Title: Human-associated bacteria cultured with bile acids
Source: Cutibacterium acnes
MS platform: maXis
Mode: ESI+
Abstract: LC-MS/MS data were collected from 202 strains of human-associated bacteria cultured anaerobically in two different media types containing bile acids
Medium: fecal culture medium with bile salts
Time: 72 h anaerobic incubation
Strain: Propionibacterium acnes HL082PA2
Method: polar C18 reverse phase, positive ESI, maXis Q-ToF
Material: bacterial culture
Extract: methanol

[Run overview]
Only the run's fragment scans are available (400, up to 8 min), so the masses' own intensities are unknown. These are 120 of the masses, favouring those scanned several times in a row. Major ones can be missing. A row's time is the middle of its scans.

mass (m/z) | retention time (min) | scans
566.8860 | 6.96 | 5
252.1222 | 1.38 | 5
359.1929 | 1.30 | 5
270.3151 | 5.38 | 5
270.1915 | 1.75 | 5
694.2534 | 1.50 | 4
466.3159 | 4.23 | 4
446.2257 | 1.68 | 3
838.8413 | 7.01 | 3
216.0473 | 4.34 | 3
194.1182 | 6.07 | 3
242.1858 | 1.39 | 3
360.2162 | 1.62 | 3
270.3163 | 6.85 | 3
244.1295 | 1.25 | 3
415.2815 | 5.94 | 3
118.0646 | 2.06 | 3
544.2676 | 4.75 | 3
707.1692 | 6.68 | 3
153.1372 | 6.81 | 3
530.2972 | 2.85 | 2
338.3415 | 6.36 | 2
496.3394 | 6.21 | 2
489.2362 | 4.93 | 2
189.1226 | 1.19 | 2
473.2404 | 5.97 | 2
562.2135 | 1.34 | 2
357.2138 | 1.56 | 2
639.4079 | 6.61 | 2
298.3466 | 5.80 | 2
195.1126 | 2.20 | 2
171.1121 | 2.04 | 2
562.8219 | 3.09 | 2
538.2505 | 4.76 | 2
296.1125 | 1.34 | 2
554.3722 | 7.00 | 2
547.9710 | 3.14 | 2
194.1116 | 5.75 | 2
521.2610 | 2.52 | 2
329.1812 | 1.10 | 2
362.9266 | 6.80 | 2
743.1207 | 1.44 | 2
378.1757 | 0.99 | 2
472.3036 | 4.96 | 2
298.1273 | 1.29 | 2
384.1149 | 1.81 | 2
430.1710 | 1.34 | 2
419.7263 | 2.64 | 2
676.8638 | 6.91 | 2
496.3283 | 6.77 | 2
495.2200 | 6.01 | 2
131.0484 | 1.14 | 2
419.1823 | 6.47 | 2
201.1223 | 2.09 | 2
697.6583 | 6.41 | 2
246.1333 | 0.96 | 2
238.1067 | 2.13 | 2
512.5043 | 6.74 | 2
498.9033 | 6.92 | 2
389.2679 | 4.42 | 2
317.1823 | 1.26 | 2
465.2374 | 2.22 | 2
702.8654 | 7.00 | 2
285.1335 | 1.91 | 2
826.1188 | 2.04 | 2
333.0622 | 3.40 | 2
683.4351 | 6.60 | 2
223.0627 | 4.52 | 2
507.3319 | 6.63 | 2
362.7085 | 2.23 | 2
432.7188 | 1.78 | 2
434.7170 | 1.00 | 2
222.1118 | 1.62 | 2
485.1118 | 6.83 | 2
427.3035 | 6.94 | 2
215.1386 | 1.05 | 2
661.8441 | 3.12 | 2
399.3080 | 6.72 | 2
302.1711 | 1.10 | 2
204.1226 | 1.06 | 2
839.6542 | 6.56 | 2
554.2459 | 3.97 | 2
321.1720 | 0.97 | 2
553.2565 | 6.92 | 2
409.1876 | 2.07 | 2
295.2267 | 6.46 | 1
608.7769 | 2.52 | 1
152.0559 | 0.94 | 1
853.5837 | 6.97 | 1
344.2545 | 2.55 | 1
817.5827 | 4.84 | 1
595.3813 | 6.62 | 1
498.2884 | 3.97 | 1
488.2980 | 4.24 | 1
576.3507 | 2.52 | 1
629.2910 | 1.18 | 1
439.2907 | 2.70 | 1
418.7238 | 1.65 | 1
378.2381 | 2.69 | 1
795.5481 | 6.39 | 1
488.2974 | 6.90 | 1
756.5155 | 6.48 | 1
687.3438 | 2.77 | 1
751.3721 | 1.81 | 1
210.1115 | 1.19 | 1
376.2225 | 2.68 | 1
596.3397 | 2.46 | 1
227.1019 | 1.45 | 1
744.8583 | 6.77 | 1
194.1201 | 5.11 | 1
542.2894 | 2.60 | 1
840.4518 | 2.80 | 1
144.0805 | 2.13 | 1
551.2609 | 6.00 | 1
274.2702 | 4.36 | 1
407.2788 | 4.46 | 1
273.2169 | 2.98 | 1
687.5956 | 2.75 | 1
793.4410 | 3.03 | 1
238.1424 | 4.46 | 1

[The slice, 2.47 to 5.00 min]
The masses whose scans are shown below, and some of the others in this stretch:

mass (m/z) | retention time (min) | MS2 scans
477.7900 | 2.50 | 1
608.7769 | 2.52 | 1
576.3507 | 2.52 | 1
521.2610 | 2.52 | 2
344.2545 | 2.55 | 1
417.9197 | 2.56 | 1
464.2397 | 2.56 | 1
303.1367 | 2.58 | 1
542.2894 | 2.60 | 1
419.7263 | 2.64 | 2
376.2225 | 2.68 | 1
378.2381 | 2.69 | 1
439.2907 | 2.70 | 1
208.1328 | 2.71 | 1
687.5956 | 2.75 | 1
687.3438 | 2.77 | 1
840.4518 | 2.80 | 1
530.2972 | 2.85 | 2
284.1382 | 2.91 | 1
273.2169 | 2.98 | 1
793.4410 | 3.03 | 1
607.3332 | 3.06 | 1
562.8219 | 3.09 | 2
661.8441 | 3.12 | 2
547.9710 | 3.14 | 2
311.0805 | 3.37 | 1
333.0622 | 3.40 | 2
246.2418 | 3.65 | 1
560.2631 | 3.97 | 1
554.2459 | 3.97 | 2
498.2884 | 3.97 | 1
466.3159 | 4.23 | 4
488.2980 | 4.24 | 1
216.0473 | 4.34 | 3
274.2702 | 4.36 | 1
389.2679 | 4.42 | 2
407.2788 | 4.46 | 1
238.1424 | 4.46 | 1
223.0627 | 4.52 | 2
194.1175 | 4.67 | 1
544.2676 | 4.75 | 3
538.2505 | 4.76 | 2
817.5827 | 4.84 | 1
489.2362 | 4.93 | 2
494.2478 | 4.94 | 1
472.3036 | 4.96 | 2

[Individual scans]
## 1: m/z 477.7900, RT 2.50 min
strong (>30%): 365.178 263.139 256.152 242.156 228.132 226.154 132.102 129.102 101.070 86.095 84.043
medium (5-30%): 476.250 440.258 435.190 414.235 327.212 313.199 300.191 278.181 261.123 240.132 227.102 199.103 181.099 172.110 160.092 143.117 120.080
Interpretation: Fragments with one fitting formula: 132.102 C6H14NO2+, 129.102 C6H13N2O+, 120.080 C8H10N+, 101.070 C4H9N2O+, 86.095 C5H12N+. Often a marker: 120.080 (phenylalanine immonium), 86.095 (leucine or isoleucine immonium); isomers are possible.

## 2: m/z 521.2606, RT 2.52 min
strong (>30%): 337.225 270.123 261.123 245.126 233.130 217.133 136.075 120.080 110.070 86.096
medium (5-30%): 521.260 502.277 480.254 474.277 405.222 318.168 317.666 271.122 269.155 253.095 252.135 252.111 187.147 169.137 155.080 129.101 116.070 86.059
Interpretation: Fragments with one fitting formula: 120.080 C8H10N+, 116.070 C5H10NO2+, 86.096 C5H12N+, 86.059 C4H8NO+. Often a marker: 120.080 (phenylalanine immonium), 86.096 (leucine or isoleucine immonium); isomers are possible.

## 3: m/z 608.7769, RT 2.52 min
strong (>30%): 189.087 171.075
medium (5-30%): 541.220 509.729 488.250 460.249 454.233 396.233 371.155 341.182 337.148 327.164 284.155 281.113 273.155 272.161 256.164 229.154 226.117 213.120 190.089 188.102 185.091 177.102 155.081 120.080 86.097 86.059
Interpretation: Fragments with one fitting formula: 120.080 C8H10N+, 86.097 C5H12N+, 86.059 C4H8NO+. Often a marker: 120.080 (phenylalanine immonium), 86.097 (leucine or isoleucine immonium); isomers are possible.

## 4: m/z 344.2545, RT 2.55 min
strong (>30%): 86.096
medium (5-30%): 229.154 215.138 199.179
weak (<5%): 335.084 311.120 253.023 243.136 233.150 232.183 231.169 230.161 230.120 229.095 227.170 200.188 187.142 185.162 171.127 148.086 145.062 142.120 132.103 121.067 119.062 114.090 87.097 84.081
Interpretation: Ion C17H34N3O4+, likely [M+H]+ of C17H33N3O4; structure open.
Structure candidates for C17H33N3O4 [M+H]+, most likely first: Leu-Leu-Val, CC(C)CC(N)C(=O)NC(CC(C)C)C(=O)NC(C(=O)O)C(C)C (8%) | Ile-Leu-Val, CCC(C)C(N)C(=O)NC(CC(C)C)C(=O)NC(C(=O)O)C(C)C (4%) | not listed (88%)
Annotated peaks: 86.096 C5H12N+ | 199.179 C11H23N2O+ | 215.138 C10H19N2O3+ | 229.154 C11H21N2O3+ | 231.169 C11H23N2O3+ | 233.150 C10H21N2O4+

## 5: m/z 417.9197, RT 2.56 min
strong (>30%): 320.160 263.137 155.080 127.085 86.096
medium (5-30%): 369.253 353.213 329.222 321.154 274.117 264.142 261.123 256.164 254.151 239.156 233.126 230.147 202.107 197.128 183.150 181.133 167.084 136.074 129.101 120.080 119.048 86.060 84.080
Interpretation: Fragments with one fitting formula: 120.080 C8H10N+, 86.096 C5H12N+, 86.060 C4H8NO+, 84.080 C5H10N+. Often a marker: 120.080 (phenylalanine immonium), 86.096 (leucine or isoleucine immonium), 84.080 (lysine or pipecolate immonium); isomers are possible.

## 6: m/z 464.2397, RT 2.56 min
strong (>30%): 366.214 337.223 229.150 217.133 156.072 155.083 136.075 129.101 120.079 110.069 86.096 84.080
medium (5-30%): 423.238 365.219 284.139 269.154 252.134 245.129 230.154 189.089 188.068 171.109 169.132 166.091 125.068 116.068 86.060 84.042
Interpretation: Fragments with one fitting formula: 86.096 C5H12N+, 86.060 C4H8NO+, 84.080 C5H10N+. Often a marker: 86.096 (leucine or isoleucine immonium), 84.080 (lysine or pipecolate immonium); isomers are possible.

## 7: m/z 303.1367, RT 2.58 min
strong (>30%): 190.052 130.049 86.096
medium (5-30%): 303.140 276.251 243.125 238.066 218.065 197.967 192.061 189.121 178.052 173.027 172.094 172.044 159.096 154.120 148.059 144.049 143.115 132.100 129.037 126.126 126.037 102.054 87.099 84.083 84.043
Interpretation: Ion C13H23N2O4S+, likely [M+H]+ of C13H22N2O4S; structure open.
Annotated peaks: 84.043 C4H6NO+ | 86.096 C5H12N+ | 102.054 C4H8NO2+ | 126.037 C6H8NS+ | 126.126 C8H16N+ | 129.037 C6H9OS+ | 130.049 C5H8NO3+ | 148.059 C5H10NO4+ | 159.096 C7H15N2S+ | 173.027 C7H9O3S+ | 178.052 C6H12NO3S+ | 190.052 C7H12NO3S+ | 192.061 C11H12OS+•

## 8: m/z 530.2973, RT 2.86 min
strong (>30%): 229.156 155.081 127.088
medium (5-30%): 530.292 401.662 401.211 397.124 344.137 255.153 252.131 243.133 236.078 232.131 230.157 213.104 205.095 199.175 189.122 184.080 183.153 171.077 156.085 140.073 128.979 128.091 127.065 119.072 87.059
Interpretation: Ion formula probably C27H40N5O6+.
Structure candidates for C27H39N5O6 [M+H]+, most likely first: CCC(C)C(NC(=O)C1CCCN1C(=O)C(Cc1ccccc1)NC(=O)C1CCCN1C(=O)CN)C(=O)O (37%) | CC(C)CC(NC(=O)C1CCCN1C(=O)C(Cc1ccccc1)NC(=O)C1CCCN1C(=O)CN)C(=O)O (3%) | not listed (60%)
Annotated peaks: 155.081 C7H11N2O2+ | 171.077 C7H11N2O3+ | 184.080 C5H14NO6+ | 189.122 C8H17N2O3+ | 232.131 C14H18NO2+ | 236.078 C9H10N5O3+ | 243.133 C11H19N2O4+ | 252.131 C12H18N3O3+ | 255.153 C9H23N2O6+ | 530.292 C27H40N5O6+ precursor

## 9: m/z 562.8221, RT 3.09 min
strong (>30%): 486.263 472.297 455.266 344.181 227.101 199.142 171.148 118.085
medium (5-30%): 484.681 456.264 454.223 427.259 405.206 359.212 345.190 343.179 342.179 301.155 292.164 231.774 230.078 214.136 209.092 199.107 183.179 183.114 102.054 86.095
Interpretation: Fragments with one fitting formula: 118.085 C5H12NO2+, 102.054 C4H8NO2+.

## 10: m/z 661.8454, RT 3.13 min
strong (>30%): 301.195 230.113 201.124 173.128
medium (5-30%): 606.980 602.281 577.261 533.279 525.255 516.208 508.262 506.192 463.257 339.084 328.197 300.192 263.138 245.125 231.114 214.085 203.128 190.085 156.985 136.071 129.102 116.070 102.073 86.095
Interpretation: Fragments with one fitting formula: 129.102 C6H13N2O+, 116.070 C5H10NO2+, 86.095 C5H12N+. Often a marker: 86.095 (leucine or isoleucine immonium); isomers are possible.

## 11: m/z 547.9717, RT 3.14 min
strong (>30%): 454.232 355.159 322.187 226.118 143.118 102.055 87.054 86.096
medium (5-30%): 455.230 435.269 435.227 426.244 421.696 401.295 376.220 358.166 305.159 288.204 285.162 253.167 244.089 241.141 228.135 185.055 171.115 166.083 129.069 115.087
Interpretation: Fragments with one fitting formula: 143.118 C7H15N2O+, 129.069 C10H9+, 115.087 C5H11N2O+, 102.055 C4H8NO2+, 87.054 C3H7N2O+, 86.096 C5H12N+. Often a marker: 86.096 (leucine or isoleucine immonium); isomers are possible.

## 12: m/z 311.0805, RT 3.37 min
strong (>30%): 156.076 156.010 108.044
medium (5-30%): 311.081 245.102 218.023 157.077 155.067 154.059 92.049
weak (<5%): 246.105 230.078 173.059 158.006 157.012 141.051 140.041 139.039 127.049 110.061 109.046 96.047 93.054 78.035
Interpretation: [M+H]+ of C12H14N4O4S, probably Sulfadimethoxine, COc1cc(NS(=O)(=O)c2ccc(N)cc2)nc(OC)n1. Class: Benzene and substituted derivatives.
Structure candidates for C12H14N4O4S [M+H]+, most likely first: Sulfadimethoxine, COc1cc(NS(=O)(=O)c2ccc(N)cc2)nc(OC)n1 (79%) | sulphamoprine, COc1cc(OC)nc(NS(=O)(=O)c2ccc(N)cc2)n1 (9%) | Sulfadoxine, COc1ncnc(NS(=O)(=O)c2ccc(N)cc2)c1OC (5%) | not listed (7%)
Annotated peaks: 92.049 C6H6N+ (piece *c1ccc(N)cc1) | 108.044 C6H6NO+ | 127.049 C5H7N2O2+ | 154.059 C6H8N3O2+ (piece *Nc1cc(OC)nc(OC)n1) | 156.010 C6H6NO2S+ (piece *S(=O)(=O)c1ccc(N)cc1) | 156.076 C6H10N3O2+ (piece *Nc1cc(OC)nc(OC)n1) | 218.023 C6H8N3O4S+ (piece *S(=O)(=O)Nc1cc(OC)nc(OC)n1) | 245.102 C12H13N4O2+ (loss of H2O2S) | 311.081 C12H15N4O4S+ precursor

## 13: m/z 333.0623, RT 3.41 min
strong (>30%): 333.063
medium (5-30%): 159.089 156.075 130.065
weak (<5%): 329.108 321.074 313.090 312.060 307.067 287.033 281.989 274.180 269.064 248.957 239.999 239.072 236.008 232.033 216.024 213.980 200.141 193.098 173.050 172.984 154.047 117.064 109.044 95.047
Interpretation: Elutes with scan 12, and the two masses fit one molecule, C12H14N4O4S, as [M+H]+ there and [M+Na]+ here. Likely Sulfadimethoxine, COc1cc(NS(=O)(=O)c2ccc(N)cc2)nc(OC)n1 or a close isomer (C12H14N4O4S, [M+Na]+). Another ion of the same compound would help confirm this.
Annotated peaks: 130.065 C9H8N+ | 154.047 C5H9NNaO3+ | 159.089 C8H12N2Na+ | 236.008 C7H7N3NaO3S+ (loss of C5H7NO) | 269.064 C11H10N4NaO3+ (loss of CH4OS) | 287.033 C11H10N3NaO3S+• | 333.063 C12H14N4NaO4S+ precursor

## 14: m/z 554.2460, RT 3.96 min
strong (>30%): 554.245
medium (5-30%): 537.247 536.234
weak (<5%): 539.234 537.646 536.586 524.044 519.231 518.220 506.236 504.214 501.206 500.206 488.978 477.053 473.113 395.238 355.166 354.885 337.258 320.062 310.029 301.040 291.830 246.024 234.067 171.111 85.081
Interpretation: Precursor loses H2O to 536.234, 2 H2O to 518.220.

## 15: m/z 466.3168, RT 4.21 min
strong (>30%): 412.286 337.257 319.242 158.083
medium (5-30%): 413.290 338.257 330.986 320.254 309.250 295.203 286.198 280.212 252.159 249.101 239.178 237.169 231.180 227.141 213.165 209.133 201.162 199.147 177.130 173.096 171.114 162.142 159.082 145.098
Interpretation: Ion formula C26H44NO6+; adduct and structure open.

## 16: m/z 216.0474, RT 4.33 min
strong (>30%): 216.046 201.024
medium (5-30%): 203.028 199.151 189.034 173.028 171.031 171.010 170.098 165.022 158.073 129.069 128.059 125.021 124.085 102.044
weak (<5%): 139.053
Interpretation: Ion C12H10NOS+, likely [M+H]+ of C12H9NOS; structure open. This scan alone may not settle the call.
Annotated peaks: 129.069 C10H9+ (loss of C2HNOS) | 139.053 C11H7+ (loss of CH3NOS) | 173.028 C10H7NS+• | 201.024 C11H7NOS+• | 216.046 C12H10NOS+ precursor

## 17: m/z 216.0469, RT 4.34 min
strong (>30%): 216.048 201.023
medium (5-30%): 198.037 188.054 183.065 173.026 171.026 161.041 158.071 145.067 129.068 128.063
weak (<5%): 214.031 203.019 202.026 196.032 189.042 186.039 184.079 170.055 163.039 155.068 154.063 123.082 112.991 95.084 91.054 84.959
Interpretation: Ion C12H10NOS+, likely [M+H]+ of C12H9NOS; structure open. This scan alone may not settle the call.
Annotated peaks: 128.063 C10H8+• | 158.071 C11H10O+• | 161.041 C10H9S+ (loss of C2HNO) | 171.026 C11H7S+ (loss of CH3NO) | 198.037 C12H8NS+ (loss of H2O) | 201.023 C11H7NOS+• | 216.048 C12H10NOS+ precursor

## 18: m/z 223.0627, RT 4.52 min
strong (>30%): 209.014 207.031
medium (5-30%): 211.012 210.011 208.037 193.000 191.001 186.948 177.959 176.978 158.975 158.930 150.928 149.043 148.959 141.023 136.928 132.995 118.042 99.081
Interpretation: Ion formula probably C9H19S3+. This scan alone may not settle the call. Some main peaks are unassigned, so the spectrum may be mixed.

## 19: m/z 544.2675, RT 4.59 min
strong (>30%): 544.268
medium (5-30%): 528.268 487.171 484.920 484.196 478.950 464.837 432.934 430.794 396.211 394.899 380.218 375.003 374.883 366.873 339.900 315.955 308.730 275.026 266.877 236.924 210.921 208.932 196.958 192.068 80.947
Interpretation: Ion formula probably C31H39NNaO6+. This scan alone may not settle the call.

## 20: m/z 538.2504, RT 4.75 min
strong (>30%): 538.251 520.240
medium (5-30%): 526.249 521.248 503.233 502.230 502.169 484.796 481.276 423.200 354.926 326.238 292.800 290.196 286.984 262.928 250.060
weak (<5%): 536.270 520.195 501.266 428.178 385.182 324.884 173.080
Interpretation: Precursor loses H2O to 520.240, 2 H2O to 502.230.

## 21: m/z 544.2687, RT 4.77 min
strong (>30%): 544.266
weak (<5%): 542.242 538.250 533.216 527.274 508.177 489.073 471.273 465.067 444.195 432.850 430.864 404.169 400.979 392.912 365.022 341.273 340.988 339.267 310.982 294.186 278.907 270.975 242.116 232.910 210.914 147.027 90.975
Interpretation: Ion formula probably C31H39NNaO6+. This scan alone may not settle the call.

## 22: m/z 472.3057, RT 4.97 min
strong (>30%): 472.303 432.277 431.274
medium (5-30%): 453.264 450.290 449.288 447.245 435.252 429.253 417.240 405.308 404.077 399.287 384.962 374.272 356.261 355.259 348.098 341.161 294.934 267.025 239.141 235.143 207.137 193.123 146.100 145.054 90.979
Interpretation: Ion formula probably C26H43NNaO5+. This scan alone may not settle the call.
Structure candidates for C26H43NO5 [M+Na]+, most likely first: glycodeoxycholic acid, CC(CCC(=O)NCC(=O)O)C1CCC2C3CCC4CC(O)CCC4(C)C3CC(O)C12C (20%) | CC(CCC(=O)O)C1CCC2C3CCC4CC(OC(=O)CN)CCC4(C)C3CC(O)C12C (4%) | not listed (76%)
Annotated peaks: 90.979 C3NaO2+ | 207.137 C13H19O2+ | 355.259 C22H36NaO2+ | 431.274 C24H40NaO5+ (loss of C2H3N) | 472.303 C26H43NNaO5+ precursor

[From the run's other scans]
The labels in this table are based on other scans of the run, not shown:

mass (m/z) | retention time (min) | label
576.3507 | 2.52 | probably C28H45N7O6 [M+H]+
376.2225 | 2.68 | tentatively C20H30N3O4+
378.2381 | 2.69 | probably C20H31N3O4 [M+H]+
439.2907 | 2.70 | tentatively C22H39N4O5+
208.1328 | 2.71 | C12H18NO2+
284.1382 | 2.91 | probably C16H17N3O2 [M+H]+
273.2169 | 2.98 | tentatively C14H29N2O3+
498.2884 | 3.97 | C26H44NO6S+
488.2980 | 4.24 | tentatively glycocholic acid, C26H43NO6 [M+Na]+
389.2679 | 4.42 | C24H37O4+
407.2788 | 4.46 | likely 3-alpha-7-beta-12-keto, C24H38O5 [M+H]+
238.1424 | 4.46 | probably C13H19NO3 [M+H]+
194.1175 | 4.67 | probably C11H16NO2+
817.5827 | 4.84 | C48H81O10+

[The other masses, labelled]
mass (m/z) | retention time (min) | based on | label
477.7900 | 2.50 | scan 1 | unknown
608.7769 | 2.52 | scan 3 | unknown
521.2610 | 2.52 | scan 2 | unknown
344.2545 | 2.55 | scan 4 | probably C17H33N3O4 [M+H]+
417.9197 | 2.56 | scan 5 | unknown
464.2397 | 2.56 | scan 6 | unknown
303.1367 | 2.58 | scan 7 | probably C13H22N2O4S [M+H]+
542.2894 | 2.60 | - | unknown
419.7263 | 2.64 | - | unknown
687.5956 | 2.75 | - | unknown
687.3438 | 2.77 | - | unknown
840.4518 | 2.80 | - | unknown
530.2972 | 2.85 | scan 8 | tentatively C27H40N5O6+
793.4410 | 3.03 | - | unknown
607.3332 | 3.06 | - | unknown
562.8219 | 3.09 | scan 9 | unknown
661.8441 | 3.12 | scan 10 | unknown
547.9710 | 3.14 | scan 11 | unknown
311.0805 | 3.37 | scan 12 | likely Sulfadimethoxine, C12H14N4O4S [M+H]+, often an added standard
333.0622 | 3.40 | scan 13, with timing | probably [M+Na]+ of the molecule that gives 311.0805 (likely Sulfadimethoxine), often an added standard
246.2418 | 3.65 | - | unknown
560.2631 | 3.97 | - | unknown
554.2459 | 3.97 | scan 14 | unknown
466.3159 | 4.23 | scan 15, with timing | probably [M+H]+ of the molecule that gives 488.2980 (tentatively glycocholic acid)
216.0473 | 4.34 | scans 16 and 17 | probably C12H9NOS [M+H]+
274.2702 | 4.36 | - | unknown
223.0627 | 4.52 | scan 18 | tentatively C9H19S3+ (the spectrum may be mixed)
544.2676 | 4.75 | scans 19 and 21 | tentatively C31H39NNaO6+
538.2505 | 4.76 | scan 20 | unknown
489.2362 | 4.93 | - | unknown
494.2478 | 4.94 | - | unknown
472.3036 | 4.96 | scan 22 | tentatively C26H43NNaO5+

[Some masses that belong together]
- At 3.37 min, 2 masses probably come from one molecule, likely Sulfadimethoxine (C12H14N4O4S), often an added standard: 311.0805 [M+H]+ and 333.0622 [M+Na]+.
- At 4.24 min, 2 masses probably come from one molecule, tentatively glycocholic acid (C26H43NO6): 488.2980 [M+Na]+ and 466.3159 [M+H]+.